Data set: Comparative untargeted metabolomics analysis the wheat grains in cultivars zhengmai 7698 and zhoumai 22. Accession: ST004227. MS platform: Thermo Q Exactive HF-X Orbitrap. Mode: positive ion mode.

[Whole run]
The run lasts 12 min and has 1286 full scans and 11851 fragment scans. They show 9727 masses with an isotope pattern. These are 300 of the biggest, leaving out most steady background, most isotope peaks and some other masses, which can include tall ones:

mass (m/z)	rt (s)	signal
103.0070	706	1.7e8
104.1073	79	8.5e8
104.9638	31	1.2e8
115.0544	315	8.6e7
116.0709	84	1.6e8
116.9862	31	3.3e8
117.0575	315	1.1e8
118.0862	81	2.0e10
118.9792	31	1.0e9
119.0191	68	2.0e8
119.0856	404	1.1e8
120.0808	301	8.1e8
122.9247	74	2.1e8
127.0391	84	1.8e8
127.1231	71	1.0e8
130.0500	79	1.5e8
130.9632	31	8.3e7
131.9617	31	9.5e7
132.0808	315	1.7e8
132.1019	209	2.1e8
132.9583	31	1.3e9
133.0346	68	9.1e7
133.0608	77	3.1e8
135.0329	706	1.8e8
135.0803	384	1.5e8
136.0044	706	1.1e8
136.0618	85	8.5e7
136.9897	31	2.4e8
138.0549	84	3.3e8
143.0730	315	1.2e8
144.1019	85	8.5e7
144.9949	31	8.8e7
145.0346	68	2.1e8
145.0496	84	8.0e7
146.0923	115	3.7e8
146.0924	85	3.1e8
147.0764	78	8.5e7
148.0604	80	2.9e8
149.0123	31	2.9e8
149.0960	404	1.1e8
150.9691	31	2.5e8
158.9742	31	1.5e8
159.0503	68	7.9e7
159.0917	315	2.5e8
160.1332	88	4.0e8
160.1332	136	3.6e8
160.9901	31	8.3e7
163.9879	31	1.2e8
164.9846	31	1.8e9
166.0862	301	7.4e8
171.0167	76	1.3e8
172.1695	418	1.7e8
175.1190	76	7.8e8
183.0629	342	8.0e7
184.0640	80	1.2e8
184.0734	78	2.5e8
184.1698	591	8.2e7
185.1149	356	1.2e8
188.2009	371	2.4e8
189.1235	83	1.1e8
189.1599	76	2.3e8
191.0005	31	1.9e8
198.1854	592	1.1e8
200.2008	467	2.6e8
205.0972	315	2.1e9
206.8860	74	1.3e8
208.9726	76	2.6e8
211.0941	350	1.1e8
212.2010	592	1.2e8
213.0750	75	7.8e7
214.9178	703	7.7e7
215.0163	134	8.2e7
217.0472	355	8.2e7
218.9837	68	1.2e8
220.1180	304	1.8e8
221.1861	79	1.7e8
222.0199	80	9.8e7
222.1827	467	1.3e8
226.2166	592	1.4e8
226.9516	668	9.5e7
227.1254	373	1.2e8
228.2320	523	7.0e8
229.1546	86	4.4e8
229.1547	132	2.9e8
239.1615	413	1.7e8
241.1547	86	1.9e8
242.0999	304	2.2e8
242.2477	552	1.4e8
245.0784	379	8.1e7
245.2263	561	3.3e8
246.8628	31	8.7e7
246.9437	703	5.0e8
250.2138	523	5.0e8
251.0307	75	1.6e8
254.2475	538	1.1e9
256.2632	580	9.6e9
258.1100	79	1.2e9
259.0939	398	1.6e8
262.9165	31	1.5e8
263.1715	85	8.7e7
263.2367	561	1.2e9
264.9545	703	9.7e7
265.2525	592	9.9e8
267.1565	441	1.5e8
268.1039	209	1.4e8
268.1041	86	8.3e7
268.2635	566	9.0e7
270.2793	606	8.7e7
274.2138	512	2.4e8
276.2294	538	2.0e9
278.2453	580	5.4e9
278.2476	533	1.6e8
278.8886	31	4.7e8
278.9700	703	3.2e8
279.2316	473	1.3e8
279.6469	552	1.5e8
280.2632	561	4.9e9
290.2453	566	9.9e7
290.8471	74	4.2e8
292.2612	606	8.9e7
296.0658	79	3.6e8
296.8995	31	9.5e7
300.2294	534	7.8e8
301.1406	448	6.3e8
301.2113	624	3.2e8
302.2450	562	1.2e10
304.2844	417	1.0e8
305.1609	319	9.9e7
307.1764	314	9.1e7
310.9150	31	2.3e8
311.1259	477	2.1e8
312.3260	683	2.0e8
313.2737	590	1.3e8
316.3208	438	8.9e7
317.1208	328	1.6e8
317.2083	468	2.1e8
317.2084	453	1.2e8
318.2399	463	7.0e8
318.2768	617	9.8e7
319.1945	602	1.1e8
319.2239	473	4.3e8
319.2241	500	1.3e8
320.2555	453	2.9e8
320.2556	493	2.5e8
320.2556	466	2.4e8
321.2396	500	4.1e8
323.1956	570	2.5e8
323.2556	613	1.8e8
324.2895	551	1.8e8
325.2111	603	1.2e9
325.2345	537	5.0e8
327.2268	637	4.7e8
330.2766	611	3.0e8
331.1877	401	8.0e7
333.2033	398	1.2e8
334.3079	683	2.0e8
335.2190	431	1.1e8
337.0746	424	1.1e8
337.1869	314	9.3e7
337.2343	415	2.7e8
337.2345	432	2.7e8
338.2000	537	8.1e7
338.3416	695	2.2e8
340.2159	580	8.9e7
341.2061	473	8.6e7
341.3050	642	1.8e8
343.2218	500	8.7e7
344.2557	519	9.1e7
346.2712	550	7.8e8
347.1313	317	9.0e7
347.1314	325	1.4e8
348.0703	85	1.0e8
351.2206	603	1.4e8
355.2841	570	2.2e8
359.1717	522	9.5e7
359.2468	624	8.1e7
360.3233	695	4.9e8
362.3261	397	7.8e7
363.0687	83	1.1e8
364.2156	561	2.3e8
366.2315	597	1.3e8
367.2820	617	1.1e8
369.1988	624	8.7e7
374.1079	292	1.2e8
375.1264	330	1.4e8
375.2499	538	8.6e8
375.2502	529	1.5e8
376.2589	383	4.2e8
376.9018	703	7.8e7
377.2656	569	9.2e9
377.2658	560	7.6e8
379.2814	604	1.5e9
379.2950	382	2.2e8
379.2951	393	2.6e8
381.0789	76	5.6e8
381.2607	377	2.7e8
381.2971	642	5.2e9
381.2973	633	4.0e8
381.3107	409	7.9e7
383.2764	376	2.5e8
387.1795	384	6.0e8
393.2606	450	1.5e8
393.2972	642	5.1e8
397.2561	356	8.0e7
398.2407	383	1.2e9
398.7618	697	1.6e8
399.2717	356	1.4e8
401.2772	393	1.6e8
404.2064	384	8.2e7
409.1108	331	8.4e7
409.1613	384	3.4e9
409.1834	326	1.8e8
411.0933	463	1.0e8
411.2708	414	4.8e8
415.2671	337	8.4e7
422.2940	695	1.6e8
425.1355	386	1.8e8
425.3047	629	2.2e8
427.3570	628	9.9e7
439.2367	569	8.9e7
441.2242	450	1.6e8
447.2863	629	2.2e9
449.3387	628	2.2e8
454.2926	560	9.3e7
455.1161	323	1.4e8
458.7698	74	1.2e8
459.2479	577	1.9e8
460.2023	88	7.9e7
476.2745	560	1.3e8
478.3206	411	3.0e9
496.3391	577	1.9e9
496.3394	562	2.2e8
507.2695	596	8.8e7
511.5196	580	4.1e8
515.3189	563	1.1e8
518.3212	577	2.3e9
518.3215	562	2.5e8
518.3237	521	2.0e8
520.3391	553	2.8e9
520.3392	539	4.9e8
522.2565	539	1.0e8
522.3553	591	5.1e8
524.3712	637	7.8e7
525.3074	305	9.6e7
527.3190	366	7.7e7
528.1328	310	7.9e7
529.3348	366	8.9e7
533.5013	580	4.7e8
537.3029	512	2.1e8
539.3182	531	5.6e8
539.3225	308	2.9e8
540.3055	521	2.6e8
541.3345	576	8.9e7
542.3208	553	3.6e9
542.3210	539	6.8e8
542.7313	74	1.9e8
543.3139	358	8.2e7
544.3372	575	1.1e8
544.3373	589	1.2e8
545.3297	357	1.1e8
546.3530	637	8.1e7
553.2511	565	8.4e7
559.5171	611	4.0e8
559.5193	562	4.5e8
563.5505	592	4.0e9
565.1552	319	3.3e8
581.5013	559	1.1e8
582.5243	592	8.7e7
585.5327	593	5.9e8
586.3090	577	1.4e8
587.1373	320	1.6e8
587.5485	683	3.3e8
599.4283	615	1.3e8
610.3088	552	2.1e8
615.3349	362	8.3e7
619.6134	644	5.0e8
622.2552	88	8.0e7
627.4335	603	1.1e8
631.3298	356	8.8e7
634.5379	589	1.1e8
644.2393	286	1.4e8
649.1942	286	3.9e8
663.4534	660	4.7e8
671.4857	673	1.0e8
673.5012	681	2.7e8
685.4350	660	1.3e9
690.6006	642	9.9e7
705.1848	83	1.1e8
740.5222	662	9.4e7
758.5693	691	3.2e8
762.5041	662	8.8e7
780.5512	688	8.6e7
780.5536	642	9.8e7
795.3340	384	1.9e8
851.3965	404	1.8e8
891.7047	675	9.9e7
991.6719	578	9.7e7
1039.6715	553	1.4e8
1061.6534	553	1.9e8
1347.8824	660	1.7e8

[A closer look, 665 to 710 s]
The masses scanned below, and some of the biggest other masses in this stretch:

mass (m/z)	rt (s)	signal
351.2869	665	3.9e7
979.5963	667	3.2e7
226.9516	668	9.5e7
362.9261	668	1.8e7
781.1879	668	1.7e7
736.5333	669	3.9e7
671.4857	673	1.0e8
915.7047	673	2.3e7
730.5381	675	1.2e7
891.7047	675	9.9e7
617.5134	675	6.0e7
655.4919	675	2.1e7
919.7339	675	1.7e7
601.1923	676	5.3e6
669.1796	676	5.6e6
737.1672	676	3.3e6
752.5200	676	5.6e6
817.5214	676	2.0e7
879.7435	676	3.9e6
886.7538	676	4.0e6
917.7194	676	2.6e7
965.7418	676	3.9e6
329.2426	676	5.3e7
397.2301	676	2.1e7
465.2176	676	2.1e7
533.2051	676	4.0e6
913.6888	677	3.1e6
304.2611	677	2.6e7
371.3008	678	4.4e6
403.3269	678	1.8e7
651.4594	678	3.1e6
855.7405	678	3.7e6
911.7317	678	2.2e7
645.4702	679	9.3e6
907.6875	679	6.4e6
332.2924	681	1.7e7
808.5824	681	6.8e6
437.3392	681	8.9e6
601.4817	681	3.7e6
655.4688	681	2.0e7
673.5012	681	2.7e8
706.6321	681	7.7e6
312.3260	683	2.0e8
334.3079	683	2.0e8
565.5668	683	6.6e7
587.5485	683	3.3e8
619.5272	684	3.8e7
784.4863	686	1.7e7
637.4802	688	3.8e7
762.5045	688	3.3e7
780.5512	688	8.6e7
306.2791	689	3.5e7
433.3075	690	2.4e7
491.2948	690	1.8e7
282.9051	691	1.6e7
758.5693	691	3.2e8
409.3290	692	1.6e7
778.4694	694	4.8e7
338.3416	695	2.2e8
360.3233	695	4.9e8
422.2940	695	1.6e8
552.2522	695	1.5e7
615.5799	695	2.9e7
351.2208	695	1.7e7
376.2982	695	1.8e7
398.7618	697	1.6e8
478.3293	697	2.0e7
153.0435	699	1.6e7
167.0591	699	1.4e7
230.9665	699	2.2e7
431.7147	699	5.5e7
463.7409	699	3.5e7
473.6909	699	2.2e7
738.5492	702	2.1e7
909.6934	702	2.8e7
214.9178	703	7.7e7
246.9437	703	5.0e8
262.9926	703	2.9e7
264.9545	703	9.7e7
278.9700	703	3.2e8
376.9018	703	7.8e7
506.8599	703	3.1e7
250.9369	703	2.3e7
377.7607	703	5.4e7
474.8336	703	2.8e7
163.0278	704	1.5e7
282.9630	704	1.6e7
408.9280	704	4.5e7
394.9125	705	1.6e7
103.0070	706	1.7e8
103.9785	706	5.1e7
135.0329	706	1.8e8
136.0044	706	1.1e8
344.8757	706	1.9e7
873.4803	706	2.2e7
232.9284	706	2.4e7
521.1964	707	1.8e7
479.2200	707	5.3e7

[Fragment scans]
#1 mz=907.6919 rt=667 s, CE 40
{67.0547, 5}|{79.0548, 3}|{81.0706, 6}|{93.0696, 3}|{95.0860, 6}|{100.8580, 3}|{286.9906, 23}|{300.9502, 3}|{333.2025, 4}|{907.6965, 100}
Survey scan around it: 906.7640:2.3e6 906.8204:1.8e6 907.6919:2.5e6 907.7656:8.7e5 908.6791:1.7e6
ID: Low-mass fragments fit 95.0860 C7H11+, 93.0696 C7H9+, 81.0706 C6H9+, 79.0548 C6H7+, 67.0547 C5H7+.

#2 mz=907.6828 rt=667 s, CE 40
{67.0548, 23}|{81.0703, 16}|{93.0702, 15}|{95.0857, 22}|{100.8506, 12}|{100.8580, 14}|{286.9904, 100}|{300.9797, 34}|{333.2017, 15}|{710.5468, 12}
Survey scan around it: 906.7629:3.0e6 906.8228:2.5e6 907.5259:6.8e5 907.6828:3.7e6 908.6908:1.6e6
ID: Low-mass fragments fit 95.0857 C7H11+, 93.0702 C7H9+, 81.0703 C6H9+, 67.0548 C5H7+.

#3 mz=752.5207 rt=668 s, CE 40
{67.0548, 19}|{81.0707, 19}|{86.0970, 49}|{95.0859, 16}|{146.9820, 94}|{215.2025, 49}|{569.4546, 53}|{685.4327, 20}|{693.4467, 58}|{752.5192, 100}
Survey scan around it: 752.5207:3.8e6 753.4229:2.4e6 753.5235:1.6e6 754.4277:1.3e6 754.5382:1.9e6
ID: Ion C40H76NNaO8P+, likely [M+Na]+ of C40H76NO8P; structure open. Estimated probability 0.84. Likely class: Glycerophospholipids.
Assigned peaks:
752.5192: precursor
693.4467: C37H67NaO8P+ (loss of C3H9N)
146.9820: C2H5NaO4P+
95.0859: C7H11+
86.0970: C5H12N+
81.0707: C6H9+
67.0548: C5H7+

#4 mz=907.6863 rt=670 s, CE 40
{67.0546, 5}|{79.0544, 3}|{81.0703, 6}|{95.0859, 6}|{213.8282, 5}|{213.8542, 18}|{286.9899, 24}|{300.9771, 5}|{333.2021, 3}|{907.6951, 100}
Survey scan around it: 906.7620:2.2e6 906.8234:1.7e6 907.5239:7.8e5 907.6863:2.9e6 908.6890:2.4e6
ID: Low-mass fragments fit 95.0859 C7H11+, 81.0703 C6H9+, 79.0544 C6H7+, 67.0546 C5H7+.

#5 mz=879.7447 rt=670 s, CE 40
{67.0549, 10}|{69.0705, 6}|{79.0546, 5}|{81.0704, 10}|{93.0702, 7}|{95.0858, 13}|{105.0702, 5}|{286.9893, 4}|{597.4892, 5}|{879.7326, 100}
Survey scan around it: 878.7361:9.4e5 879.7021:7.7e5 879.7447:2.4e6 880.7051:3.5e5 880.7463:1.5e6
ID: Ion C55H100NaO6+, likely [M+Na]+ of C55H100O6; structure open. Estimated probability 0.88. Likely class: Glycerolipids.
Assigned peaks:
105.0702: C8H9+
95.0858: C7H11+
93.0702: C7H9+
81.0704: C6H9+
79.0546: C6H7+
69.0705: C5H9+
67.0549: C5H7+

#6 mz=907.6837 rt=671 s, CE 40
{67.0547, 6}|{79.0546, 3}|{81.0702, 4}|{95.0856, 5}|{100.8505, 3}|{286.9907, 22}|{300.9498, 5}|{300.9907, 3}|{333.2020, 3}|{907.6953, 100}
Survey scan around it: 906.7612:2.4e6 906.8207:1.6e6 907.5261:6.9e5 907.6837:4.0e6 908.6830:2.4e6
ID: Low-mass fragments fit 95.0856 C7H11+, 81.0702 C6H9+, 79.0546 C6H7+, 67.0547 C5H7+.

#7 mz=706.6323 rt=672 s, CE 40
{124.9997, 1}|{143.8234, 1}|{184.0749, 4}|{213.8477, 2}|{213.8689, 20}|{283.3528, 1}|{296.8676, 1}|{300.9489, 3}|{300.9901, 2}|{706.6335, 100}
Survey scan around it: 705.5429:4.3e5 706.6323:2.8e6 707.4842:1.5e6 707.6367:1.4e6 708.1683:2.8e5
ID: Composition C42H85NNaO5+; not identified further. This ion alone may not settle the call.

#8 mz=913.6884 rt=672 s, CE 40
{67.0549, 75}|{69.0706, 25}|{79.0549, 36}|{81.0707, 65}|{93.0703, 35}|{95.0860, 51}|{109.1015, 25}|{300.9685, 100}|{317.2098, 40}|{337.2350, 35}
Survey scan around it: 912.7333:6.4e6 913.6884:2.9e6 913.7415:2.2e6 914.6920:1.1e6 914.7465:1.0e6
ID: Tentative composition C57H94NaO7+. Estimated probability 0.67.
Assigned peaks:
337.2350: C18H34NaO4+
317.2098: C18H30NaO3+
109.1015: C8H13+
95.0860: C7H11+
93.0703: C7H9+
81.0707: C6H9+
79.0549: C6H7+
69.0706: C5H9+
67.0549: C5H7+

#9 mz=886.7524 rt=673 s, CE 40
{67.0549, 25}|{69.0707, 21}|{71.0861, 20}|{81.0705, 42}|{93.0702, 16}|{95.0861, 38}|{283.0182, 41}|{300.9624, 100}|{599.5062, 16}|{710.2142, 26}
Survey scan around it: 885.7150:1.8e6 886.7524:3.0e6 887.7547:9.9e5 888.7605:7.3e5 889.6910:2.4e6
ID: Tentative composition C55H100NO7+. This ion alone may not settle the call. Estimated probability 0.65.
Assigned peaks:
599.5062: C39H67O4+
95.0861: C7H11+
93.0702: C7H9+
81.0705: C6H9+
71.0861: C5H11+
69.0707: C5H9+
67.0549: C5H7+

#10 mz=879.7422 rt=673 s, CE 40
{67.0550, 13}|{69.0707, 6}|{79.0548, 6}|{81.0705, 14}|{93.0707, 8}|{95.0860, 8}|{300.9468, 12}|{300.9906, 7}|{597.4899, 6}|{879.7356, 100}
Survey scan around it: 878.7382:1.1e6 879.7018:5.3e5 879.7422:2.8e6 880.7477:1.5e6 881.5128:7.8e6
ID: Low-mass fragments fit 95.0860 C7H11+, 93.0707 C7H9+, 81.0705 C6H9+, 79.0548 C6H7+, 69.0707 C5H9+, 67.0550 C5H7+.

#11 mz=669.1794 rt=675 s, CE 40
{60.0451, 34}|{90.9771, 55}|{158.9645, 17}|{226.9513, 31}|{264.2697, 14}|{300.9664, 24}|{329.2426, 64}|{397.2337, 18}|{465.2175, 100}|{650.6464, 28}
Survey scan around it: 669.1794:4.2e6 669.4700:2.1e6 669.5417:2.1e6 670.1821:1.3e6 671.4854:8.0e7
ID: Low-mass fragments fit 60.0451 C2H6NO+. The spectrum may be mixed.

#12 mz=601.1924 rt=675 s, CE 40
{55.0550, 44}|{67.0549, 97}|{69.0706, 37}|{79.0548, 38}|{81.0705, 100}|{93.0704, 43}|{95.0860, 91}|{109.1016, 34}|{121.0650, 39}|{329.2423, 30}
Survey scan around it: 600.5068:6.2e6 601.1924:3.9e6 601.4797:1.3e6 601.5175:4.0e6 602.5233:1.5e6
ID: Tentative formulas, best first: C30H33O13+ 0.61. If right, neutral C30H32O13, [M+H]+. Assuming C30H33O13+: assigned ions: 121.0650 C8H9O+, 109.1016 C8H13+, 95.0860 C7H11+, 93.0704 C7H9+, 81.0705 C6H9+, 79.0548 C6H7+, 69.0706 C5H9+, 67.0549 C5H7+, 55.0550 C4H7+. The spectrum may be mixed.

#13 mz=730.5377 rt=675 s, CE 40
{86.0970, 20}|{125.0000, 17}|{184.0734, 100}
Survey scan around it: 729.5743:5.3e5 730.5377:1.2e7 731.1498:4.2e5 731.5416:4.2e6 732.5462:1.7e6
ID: Comes out with scan 3, and the two masses fit one molecule, C40H76NO8P, as [M+Na]+ there and [M+H]+ here. Lipid: PC 32:2 (C40H76NO8P, [M+H]+). Sum composition; the individual chains are not resolved.
Assigned peaks:
184.0734: C5H15NO4P+
125.0000: C2H6O4P+
86.0970: C5H12N+

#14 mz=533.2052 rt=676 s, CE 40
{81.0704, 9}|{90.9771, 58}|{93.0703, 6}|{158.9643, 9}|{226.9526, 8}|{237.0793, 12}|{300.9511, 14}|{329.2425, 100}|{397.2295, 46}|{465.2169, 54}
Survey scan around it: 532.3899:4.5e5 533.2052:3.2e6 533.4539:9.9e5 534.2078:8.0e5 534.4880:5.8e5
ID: Low-mass fragments fit 93.0703 C7H9+, 81.0704 C6H9+.

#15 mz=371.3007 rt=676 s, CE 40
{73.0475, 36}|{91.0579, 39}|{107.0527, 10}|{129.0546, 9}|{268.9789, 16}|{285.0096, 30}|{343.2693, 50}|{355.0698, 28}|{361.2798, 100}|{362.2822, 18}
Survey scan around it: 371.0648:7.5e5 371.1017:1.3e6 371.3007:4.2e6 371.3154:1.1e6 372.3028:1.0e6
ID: Neutral losses: C2H4 to 343.2693.

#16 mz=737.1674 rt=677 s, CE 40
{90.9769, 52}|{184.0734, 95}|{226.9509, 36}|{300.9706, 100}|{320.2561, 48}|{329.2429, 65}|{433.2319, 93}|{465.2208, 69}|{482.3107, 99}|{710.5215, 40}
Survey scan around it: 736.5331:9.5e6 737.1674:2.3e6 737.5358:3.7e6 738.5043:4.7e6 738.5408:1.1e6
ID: No confident match or formula. The spectrum may be mixed.

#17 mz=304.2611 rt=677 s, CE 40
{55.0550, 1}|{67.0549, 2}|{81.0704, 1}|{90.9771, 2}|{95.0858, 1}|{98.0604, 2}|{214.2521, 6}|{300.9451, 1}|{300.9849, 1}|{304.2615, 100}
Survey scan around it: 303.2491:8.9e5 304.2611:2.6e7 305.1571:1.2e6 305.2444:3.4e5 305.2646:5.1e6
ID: Tentative composition C18H35NNaO+. May be an in-source fragment.

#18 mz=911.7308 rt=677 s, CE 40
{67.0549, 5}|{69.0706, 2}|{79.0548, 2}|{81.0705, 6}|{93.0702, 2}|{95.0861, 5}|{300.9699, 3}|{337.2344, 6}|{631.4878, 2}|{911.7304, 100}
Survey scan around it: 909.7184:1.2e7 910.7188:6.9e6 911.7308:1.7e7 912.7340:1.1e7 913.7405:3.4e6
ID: Tentative composition C55H100NaO8+. Estimated probability 0.73.
Assigned peaks:
911.7304: precursor
95.0861: C7H11+
93.0702: C7H9+
81.0705: C6H9+
79.0548: C6H7+
69.0706: C5H9+
67.0549: C5H7+

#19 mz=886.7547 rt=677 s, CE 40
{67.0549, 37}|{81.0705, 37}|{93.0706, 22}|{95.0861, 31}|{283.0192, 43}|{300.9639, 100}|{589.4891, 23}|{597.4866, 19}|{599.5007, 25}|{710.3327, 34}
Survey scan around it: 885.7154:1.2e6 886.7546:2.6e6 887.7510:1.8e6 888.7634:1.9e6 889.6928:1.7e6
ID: Low-mass fragments fit 95.0861 C7H11+, 93.0706 C7H9+, 81.0705 C6H9+, 67.0549 C5H7+.

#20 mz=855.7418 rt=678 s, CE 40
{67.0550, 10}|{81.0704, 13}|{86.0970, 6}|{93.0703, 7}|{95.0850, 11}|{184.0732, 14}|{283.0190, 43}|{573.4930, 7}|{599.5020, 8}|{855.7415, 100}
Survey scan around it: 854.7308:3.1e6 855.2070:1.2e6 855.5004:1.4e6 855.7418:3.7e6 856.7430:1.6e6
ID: Low-mass fragments fit 93.0703 C7H9+, 86.0970 C5H12N+, 81.0704 C6H9+, 67.0550 C5H7+.

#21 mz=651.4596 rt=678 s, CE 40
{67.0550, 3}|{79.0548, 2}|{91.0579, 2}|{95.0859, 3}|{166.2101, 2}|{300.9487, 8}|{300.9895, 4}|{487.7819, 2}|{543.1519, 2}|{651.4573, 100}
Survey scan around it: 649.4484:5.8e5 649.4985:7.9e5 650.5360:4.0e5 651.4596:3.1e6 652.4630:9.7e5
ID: Low-mass fragments fit 95.0859 C7H11+, 79.0548 C6H7+, 67.0550 C5H7+.

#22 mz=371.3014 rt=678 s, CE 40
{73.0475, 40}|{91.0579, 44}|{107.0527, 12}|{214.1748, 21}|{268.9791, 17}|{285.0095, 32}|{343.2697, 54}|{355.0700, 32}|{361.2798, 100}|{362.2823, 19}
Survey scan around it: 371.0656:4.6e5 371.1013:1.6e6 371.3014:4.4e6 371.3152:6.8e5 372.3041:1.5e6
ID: Not annotated.

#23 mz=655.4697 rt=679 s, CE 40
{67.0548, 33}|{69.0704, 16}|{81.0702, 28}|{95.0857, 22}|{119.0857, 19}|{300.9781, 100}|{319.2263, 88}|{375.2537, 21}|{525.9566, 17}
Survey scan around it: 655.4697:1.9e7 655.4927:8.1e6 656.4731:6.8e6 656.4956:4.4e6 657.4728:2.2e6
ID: Tentative composition C39H68KO5+. This ion alone may not settle the call.

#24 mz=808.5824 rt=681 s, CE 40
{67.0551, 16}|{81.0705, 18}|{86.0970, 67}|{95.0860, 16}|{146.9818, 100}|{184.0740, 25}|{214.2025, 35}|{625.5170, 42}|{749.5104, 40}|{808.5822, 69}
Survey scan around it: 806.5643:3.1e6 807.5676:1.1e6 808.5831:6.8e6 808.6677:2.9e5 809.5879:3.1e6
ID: Ion C44H84NNaO8P+, likely [M+Na]+ of C44H84NO8P; structure open. Estimated probability 0.73. Likely class: Glycerophospholipids.
Assigned peaks:
808.5822: precursor
749.5104: C41H75NaO8P+ (loss of C3H9N)
146.9818: C2H5NaO4P+
95.0860: C7H11+
86.0970: C5H12N+
81.0705: C6H9+
67.0551: C5H7+

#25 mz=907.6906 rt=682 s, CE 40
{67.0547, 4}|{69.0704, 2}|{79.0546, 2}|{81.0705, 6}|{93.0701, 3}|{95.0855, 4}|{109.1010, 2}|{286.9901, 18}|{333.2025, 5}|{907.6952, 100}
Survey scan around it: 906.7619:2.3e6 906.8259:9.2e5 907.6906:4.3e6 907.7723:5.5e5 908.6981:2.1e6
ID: Low-mass fragments fit 109.1010 C8H13+, 95.0855 C7H11+, 93.0701 C7H9+, 81.0705 C6H9+, 79.0546 C6H7+, 69.0704 C5H9+, 67.0547 C5H7+.

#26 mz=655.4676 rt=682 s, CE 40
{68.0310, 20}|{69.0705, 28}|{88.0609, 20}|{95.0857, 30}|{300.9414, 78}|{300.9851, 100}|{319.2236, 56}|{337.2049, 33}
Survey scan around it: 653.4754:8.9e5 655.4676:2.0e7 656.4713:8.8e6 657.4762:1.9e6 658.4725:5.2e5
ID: Low-mass fragments fit 95.0857 C7H11+, 69.0705 C5H9+.

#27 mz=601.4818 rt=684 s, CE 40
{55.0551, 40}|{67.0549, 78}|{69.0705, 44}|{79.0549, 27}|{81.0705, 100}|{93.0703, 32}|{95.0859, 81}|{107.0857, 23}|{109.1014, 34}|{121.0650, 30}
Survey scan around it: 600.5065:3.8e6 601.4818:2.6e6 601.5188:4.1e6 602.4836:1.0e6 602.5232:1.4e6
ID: Tentative composition C36H66NaO5+. The spectrum may be mixed.
Assigned peaks:
121.0650: C8H9O+
109.1014: C8H13+
107.0857: C8H11+
95.0859: C7H11+
93.0703: C7H9+
81.0705: C6H9+
79.0549: C6H7+
69.0705: C5H9+
67.0549: C5H7+
55.0551: C4H7+

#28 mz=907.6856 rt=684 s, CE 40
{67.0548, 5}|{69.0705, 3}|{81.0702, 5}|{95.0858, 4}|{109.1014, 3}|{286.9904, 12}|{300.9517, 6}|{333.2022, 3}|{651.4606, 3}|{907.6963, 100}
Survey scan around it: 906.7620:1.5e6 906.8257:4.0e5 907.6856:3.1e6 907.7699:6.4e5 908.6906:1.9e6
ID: Low-mass fragments fit 109.1014 C8H13+, 95.0858 C7H11+, 81.0702 C6H9+, 69.0705 C5H9+, 67.0548 C5H7+.

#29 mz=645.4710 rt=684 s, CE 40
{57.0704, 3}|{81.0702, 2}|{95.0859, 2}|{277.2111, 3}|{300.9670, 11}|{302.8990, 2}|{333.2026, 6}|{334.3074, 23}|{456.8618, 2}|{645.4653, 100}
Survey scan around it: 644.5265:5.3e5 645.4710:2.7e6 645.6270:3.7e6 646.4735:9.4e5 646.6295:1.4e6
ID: Low-mass fragments fit 95.0859 C7H11+, 81.0702 C6H9+, 57.0704 C4H9+. The spectrum may be mixed.

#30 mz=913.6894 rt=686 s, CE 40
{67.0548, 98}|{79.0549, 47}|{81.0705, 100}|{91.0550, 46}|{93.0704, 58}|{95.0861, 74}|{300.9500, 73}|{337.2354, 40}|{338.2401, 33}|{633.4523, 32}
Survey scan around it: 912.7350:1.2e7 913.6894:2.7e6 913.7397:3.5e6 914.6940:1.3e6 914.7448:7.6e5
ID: Tentative composition C57H94NaO7+. The spectrum may be mixed.
Assigned peaks:
337.2354: C18H34NaO4+
95.0861: C7H11+
93.0704: C7H9+
91.0550: C7H7+
81.0705: C6H9+
79.0549: C6H7+
67.0548: C5H7+

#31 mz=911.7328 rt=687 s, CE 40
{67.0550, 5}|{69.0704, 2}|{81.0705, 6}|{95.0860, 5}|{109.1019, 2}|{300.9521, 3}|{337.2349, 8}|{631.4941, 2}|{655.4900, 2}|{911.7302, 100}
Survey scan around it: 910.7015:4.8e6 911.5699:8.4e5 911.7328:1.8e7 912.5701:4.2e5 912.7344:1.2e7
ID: Tentative composition C55H100NaO8+.
Assigned peaks:
911.7302: precursor
655.4900: C39H68NaO6+
337.2349: C18H34NaO4+
109.1019: C8H13+
95.0860: C7H11+
81.0705: C6H9+
69.0704: C5H9+
67.0550: C5H7+

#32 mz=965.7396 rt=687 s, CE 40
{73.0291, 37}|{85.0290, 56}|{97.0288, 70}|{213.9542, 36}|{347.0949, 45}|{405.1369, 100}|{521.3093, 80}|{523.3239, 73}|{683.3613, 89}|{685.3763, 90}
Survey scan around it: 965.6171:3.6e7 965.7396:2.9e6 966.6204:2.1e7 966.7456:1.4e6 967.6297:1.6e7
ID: Low-mass fragments fit 97.0288 C5H5O2+, 85.0290 C4H5O2+, 73.0291 C3H5O2+. The spectrum may be mixed.

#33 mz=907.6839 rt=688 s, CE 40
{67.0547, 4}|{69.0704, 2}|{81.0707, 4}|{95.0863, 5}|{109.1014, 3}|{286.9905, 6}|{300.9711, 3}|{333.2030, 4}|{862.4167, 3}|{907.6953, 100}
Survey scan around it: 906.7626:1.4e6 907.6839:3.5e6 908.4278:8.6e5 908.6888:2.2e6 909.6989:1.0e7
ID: Low-mass fragments fit 109.1014 C8H13+, 95.0863 C7H11+, 81.0707 C6H9+, 69.0704 C5H9+, 67.0547 C5H7+.

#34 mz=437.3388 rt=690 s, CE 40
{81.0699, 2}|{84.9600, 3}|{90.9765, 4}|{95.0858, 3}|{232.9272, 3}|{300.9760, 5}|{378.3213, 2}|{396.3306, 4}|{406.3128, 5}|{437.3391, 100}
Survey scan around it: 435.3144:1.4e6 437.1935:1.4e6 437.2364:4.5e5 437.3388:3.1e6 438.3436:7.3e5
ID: Composition C28H46NaO2+; not identified further. This ion alone may not settle the call.

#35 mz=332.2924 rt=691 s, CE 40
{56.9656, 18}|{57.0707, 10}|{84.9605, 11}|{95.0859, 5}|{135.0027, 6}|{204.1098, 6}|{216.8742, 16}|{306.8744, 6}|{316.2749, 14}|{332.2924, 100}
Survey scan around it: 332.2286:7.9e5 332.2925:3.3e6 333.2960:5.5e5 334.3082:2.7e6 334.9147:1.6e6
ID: Tentative composition C20H39NNaO+. This ion alone may not settle the call.

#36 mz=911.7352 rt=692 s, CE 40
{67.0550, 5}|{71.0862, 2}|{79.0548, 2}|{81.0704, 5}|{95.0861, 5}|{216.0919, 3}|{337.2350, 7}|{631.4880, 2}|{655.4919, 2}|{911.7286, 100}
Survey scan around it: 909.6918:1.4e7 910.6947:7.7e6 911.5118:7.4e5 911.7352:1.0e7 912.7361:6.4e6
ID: Low-mass fragments fit 95.0861 C7H11+, 81.0704 C6H9+, 79.0548 C6H7+, 71.0862 C5H11+, 67.0550 C5H7+.

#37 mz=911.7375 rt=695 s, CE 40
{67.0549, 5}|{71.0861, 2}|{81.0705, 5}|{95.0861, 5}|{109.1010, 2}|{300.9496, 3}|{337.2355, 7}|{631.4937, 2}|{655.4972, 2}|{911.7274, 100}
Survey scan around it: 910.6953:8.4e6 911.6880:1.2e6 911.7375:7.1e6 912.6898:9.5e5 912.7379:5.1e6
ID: Low-mass fragments fit 109.1010 C8H13+, 95.0861 C7H11+, 81.0705 C6H9+, 71.0861 C5H11+, 67.0549 C5H7+.

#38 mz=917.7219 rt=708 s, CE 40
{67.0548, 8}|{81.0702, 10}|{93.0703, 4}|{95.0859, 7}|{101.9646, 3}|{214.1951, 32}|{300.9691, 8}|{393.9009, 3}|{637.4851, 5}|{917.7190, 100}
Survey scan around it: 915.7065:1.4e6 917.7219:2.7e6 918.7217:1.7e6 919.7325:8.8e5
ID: Tentative composition C57H98NaO7+. A better scan would help confirm this.

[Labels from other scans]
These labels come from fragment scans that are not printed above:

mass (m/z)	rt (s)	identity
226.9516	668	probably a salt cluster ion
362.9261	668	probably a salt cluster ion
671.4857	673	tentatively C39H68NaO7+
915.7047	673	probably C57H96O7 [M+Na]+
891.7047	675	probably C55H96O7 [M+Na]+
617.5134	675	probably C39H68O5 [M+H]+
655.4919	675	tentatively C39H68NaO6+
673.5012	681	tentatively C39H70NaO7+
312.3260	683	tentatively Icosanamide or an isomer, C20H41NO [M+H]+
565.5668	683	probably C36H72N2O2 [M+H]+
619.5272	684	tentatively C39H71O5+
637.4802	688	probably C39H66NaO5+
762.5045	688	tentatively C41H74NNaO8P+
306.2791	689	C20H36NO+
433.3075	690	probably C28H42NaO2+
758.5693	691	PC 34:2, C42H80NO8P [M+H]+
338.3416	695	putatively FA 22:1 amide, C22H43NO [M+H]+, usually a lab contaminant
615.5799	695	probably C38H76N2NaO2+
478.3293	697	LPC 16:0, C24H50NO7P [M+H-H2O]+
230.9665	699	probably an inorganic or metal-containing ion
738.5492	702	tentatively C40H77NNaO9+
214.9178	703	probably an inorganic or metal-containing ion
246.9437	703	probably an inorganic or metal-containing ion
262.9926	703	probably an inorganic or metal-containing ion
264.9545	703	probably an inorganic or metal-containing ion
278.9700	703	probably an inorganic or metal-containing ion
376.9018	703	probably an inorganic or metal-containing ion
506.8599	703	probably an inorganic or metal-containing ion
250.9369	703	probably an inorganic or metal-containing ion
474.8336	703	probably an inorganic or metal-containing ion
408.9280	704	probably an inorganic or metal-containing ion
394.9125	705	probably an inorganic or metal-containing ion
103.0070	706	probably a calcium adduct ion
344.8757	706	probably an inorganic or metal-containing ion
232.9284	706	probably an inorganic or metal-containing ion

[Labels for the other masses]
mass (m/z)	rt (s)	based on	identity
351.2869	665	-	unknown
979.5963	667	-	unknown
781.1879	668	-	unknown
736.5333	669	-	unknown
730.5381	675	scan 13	PC 32:2, C40H76NO8P [M+H]+
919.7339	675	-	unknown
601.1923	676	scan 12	unknown
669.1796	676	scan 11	unknown
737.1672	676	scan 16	unknown
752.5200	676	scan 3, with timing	probably [M+Na]+ of the molecule that gives 730.5381 (PC 32:2)
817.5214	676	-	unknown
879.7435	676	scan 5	probably C55H100O6 [M+Na]+
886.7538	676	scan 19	unknown
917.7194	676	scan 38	tentatively C57H98NaO7+
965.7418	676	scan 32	unknown
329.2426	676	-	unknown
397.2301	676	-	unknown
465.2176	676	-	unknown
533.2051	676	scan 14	unknown
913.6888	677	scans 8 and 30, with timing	tentatively C57H94NaO7+, though it may just be [M+2Na-H]+ of the molecule that gives 891.7047 (C55H96O7)
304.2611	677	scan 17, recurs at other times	tentatively C18H35NNaO+ (perhaps background, or a peak's tail)
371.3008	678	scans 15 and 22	unknown
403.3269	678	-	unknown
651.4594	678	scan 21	unknown
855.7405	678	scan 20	unknown
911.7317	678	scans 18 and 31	tentatively C55H100NaO8+
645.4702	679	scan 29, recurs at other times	unknown (perhaps background, or a peak's tail)
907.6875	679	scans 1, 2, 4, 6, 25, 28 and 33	unknown
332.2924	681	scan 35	tentatively C20H39NNaO+
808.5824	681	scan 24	probably C44H84NO8P [M+Na]+
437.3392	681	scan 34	probably C28H46NaO2+
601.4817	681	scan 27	tentatively C36H66NaO5+ (the spectrum may be mixed)
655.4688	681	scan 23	tentatively C39H68KO5+
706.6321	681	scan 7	probably C42H85NNaO5+
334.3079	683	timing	probably [M+Na]+ of the molecule that gives 312.3260 (tentatively Icosanamide or an isomer)
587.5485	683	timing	probably [M+Na]+ of the molecule that gives 565.5668 (C36H72N2O2)
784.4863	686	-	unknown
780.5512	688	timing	probably [M+Na]+ of the molecule that gives 758.5693 (PC 34:2)
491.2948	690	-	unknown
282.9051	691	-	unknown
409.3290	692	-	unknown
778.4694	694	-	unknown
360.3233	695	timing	probably [M+Na]+ of the molecule that gives 338.3416 (putatively FA 22:1 amide), usually a lab contaminant
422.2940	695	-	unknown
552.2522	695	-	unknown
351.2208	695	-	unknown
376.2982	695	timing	probably [M+K]+ of the molecule that gives 338.3416 (putatively FA 22:1 amide), usually a lab contaminant
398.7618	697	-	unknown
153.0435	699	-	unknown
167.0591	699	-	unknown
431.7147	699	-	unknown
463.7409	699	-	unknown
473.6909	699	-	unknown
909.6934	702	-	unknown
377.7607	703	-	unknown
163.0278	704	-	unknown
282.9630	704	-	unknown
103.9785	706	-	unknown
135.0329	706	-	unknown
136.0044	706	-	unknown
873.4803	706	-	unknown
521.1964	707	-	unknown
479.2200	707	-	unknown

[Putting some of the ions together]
- At 675 s, 2 masses probably come from one molecule, PC 32:2 (C40H76NO8P): 730.5381 [M+H]+ and 752.5200 [M+Na]+.
- At 683 s, 2 masses probably come from one molecule, tentatively Icosanamide or an isomer (C20H41NO): 312.3260 [M+H]+ and 334.3079 [M+Na]+.
- At 683 s, 2 masses probably come from one molecule, C36H72N2O2: 565.5668 [M+H]+ and 587.5485 [M+Na]+.
- At 691 s, 2 masses probably come from one molecule, PC 34:2 (C42H80NO8P): 758.5693 [M+H]+ and 780.5512 [M+Na]+.
- At 695 s, 3 masses probably come from one molecule, putatively FA 22:1 amide (C22H43NO), usually a lab contaminant: 338.3416 [M+H]+, 360.3233 [M+Na]+ and 376.2982 [M+K]+.